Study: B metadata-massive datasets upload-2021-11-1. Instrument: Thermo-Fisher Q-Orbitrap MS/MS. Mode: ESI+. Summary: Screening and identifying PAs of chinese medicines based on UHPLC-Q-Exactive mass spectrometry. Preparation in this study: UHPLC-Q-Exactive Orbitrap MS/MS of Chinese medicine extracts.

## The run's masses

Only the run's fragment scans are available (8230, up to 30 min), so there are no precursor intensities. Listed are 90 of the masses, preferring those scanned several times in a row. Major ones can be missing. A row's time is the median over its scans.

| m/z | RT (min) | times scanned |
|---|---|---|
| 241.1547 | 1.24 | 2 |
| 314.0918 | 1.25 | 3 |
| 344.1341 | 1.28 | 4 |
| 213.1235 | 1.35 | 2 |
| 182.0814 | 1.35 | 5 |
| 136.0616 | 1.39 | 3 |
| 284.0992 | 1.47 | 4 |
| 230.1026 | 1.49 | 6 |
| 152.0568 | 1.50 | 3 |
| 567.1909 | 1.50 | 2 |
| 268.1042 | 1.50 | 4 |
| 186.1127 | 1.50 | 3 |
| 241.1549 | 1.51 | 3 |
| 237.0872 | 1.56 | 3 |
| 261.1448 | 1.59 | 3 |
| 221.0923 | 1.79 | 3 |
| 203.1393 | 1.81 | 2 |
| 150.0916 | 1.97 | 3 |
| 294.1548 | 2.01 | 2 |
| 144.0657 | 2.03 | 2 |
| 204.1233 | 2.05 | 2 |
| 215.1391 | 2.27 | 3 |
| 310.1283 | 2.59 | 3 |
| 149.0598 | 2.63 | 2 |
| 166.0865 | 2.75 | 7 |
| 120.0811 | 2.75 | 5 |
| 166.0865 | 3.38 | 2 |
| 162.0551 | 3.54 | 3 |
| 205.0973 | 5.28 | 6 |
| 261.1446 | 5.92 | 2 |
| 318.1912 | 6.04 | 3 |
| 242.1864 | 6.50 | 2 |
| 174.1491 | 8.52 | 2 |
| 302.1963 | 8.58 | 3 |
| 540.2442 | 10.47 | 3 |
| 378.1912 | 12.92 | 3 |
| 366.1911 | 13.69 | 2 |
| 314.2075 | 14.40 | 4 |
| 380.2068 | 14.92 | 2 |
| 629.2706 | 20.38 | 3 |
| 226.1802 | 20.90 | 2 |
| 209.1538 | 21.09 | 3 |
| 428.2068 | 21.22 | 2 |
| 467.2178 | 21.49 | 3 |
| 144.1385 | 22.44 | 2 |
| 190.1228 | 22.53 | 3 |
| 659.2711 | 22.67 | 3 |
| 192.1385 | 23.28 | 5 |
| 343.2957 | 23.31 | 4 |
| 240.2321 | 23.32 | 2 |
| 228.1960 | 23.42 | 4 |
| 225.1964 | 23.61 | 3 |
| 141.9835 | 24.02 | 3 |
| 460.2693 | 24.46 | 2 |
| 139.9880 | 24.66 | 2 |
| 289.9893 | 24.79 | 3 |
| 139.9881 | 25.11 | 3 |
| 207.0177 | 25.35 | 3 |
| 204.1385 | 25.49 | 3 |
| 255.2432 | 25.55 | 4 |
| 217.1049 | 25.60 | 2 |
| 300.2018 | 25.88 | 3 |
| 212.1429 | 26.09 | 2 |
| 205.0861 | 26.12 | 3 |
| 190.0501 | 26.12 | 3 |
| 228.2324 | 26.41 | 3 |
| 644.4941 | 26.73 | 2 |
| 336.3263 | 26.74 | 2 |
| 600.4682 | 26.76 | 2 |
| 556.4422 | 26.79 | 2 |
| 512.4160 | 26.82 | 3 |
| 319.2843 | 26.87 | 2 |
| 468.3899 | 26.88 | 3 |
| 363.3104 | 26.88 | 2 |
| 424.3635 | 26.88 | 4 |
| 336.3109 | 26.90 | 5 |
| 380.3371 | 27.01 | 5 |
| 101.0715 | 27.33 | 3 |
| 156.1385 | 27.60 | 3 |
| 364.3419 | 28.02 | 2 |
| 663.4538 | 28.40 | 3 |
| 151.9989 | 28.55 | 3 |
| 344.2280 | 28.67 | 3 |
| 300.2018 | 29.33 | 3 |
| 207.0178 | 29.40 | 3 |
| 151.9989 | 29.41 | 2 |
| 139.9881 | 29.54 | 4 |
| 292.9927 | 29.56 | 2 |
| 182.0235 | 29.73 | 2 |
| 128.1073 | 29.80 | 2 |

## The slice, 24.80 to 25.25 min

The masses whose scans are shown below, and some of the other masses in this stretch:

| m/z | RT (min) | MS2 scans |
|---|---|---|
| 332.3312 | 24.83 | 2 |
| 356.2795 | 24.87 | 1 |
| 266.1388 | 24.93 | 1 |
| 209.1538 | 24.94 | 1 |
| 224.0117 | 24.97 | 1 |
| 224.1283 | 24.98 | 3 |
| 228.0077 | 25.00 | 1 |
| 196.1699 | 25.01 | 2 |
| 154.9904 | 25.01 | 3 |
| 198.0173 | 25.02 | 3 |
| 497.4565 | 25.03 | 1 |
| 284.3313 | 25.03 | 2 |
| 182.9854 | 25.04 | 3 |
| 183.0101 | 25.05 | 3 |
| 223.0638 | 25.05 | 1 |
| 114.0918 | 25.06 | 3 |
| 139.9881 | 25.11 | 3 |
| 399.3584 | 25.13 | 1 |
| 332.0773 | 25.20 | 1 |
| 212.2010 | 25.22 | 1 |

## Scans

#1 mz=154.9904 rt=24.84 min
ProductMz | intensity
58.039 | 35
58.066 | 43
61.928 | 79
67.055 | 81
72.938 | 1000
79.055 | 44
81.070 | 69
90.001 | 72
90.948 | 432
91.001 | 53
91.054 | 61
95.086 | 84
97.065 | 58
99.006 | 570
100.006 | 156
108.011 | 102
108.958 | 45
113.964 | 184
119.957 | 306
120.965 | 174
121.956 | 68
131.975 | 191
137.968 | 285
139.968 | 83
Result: Reads as inorganic or metal-containing ion.

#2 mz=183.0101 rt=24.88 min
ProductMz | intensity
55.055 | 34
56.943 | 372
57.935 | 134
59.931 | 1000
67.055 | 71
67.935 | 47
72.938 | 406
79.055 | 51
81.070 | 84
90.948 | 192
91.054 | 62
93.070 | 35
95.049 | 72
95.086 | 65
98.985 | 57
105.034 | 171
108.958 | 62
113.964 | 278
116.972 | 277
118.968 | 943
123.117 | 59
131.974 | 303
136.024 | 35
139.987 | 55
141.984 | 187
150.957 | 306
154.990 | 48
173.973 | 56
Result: Reads as inorganic or metal-containing ion.

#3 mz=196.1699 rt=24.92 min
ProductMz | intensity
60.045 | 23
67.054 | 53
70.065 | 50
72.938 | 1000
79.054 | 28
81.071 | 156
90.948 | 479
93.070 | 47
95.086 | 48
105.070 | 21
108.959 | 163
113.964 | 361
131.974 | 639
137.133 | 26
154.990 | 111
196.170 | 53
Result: Best ion formula, uncertain: C12H22NO+. The call may need more than this one scan. Some main peaks are unassigned, so the spectrum may be mixed.

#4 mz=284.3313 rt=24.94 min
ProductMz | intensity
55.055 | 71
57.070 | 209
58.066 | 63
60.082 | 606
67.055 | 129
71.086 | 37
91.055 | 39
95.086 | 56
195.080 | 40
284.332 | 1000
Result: Likely formula C19H42N ([M]+, ion C19H42N+). Class: Organonitrogen compounds.
Structure candidates for C19H42N [M]+, most likely first:
- cetrimonium, CCCCCCCCCCCCCCCC[N+](C)(C)C: 17%
- other: 83%

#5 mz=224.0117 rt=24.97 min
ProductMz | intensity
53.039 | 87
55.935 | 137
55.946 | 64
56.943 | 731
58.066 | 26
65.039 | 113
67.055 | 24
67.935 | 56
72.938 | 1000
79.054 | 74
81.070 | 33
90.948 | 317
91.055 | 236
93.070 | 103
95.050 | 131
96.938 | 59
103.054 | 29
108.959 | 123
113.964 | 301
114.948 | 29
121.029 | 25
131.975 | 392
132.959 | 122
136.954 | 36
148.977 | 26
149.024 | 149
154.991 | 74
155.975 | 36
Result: Reads as inorganic or metal-containing ion.

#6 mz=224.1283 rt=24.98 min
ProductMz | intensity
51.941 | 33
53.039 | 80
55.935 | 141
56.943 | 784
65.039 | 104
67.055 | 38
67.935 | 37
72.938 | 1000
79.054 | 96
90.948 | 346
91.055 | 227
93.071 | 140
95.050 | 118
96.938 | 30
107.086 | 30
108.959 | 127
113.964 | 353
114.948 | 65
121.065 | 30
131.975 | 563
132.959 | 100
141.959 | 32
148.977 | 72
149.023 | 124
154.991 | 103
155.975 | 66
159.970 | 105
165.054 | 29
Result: Best ion formula, uncertain: C12H18NO3+. The call may need more than this one scan. Some main peaks are unassigned, so the spectrum may be mixed.

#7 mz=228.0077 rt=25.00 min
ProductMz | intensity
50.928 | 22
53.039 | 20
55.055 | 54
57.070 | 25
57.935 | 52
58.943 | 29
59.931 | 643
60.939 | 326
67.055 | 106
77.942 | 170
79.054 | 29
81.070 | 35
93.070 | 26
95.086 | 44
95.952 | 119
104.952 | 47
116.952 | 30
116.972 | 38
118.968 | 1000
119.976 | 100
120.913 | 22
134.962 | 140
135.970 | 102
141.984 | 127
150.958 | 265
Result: Reads as inorganic or metal-containing ion.

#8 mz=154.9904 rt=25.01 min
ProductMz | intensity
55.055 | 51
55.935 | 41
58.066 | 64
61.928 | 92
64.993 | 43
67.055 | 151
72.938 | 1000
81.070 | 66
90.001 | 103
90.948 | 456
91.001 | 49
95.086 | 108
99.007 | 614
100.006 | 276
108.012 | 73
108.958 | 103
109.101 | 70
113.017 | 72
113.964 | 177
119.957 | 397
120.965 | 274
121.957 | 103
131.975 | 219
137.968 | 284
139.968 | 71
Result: Reads as inorganic or metal-containing ion.

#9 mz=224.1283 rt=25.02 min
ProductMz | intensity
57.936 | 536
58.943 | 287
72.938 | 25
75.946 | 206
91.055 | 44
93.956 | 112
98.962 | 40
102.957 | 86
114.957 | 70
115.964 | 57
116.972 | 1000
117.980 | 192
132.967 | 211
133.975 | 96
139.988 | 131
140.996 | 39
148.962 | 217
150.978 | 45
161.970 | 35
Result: Composition C12H18NO3+; not identified further. This scan alone may not settle the call. Some main peaks are unassigned, so the spectrum may be mixed.

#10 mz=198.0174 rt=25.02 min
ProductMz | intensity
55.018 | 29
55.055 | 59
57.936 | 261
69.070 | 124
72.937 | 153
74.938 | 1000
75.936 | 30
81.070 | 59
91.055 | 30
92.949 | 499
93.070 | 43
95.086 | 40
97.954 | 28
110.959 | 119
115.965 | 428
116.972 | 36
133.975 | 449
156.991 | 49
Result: Reads as inorganic or metal-containing ion.

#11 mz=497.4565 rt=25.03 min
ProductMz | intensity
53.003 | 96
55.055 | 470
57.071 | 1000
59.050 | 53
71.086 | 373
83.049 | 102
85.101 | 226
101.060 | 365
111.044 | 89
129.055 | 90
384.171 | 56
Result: Assigned ions: 101.060 C5H9O2+, 71.086 C5H11+, 57.071 C4H9+, 55.055 C4H7+. Best ion formula, uncertain: C31H61O4+. Class: Fatty Acyls.

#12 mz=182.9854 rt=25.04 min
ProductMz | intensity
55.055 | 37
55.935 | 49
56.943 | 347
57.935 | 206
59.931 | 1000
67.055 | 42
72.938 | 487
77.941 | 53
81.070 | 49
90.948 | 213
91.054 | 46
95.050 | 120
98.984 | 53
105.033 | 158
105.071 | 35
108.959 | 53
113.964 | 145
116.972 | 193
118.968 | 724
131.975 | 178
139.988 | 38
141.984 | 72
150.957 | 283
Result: Reads as inorganic or metal-containing ion.

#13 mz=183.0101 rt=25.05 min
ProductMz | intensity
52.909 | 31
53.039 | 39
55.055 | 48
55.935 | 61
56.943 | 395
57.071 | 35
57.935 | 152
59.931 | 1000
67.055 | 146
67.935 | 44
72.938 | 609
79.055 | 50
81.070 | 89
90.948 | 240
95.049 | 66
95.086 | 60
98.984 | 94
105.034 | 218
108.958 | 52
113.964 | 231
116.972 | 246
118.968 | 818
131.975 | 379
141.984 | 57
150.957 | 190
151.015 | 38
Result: Reads as inorganic or metal-containing ion.

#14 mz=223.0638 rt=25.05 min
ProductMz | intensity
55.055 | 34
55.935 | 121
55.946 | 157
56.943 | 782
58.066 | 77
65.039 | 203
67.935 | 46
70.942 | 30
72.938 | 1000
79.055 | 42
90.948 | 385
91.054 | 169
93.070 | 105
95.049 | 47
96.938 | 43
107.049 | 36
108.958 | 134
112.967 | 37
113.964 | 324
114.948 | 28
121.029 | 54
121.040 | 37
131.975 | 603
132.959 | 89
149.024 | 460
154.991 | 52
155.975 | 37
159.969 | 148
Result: Probably not a sample metabolite as such: iron adduct ion, FeC8H15N4+.

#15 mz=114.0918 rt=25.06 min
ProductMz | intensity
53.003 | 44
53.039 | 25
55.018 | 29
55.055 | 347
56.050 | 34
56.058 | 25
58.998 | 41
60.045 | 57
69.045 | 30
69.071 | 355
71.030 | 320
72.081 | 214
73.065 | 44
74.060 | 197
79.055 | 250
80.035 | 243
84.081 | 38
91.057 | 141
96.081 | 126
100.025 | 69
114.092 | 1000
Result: Peaks explained: 96.081 C6H10N+, 79.055 C6H7+, 74.060 C3H8NO+, 72.081 C4H10N+, 69.071 C5H9+, 55.055 C4H7+. [M+H]+ of C6H11NO; best candidate, uncertain: Caprolactam, OC1=NCCCCC1.
Structure candidates for C6H11NO [M+H]+, most likely first:
- Caprolactam, OC1=NCCCCC1: 50%
- other: 50%

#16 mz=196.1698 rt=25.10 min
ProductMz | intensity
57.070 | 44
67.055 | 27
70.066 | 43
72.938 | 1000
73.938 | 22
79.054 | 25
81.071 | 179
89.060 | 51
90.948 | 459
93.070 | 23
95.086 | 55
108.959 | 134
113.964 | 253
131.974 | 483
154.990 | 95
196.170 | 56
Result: Best ion formula, uncertain: C12H22NO+. The call may need more than this one scan. Some main peaks are unassigned, so the spectrum may be mixed.

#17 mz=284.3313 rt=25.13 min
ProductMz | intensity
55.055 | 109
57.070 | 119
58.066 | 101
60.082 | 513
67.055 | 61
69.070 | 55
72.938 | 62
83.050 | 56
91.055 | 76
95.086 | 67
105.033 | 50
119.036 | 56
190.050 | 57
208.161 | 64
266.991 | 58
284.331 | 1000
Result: Composition C19H42N+; not identified further. Class: Organonitrogen compounds.

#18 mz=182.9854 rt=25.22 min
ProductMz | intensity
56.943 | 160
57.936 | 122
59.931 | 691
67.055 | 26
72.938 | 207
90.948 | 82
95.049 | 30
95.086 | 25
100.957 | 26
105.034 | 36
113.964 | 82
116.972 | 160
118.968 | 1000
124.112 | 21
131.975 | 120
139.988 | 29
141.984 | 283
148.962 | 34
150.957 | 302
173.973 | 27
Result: Reads as inorganic or metal-containing ion.

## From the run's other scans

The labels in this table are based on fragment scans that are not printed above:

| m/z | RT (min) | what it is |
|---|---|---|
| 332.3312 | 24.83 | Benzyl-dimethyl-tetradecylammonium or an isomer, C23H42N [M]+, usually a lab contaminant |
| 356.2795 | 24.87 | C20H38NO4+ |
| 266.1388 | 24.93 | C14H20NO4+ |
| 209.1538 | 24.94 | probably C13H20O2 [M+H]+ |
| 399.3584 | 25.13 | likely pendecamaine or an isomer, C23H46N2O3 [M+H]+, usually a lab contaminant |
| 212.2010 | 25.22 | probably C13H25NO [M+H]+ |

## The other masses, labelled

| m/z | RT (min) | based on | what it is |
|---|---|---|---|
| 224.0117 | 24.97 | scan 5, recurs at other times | probably an inorganic or metal-containing ion (perhaps background, or a peak's tail) |
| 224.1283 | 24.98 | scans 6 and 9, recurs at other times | tentatively C12H18NO3+ (the spectrum may be mixed) (perhaps background, or a peak's tail) |
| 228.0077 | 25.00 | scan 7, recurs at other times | probably an inorganic or metal-containing ion (perhaps background, or a peak's tail) |
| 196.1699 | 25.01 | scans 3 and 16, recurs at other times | tentatively C12H22NO+ (the spectrum may be mixed) (perhaps background, or a peak's tail) |
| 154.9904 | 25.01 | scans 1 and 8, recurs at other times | probably an inorganic or metal-containing ion (perhaps background, or a peak's tail) |
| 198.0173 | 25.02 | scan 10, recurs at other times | probably an inorganic or metal-containing ion (perhaps background, or a peak's tail) |
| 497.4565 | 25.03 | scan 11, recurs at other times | tentatively C31H61O4+ (perhaps background, or a peak's tail) |
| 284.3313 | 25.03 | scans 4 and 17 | probably C19H42N [M]+ |
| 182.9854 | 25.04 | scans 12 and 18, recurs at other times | probably an inorganic or metal-containing ion (perhaps background, or a peak's tail) |
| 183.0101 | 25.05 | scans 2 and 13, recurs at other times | probably an inorganic or metal-containing ion (perhaps background, or a peak's tail) |
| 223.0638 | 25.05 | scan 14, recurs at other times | probably an iron adduct ion (perhaps background, or a peak's tail) |
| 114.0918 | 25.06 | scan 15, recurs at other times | tentatively Caprolactam, C6H11NO [M+H]+, usually a lab contaminant (perhaps background, or a peak's tail) |
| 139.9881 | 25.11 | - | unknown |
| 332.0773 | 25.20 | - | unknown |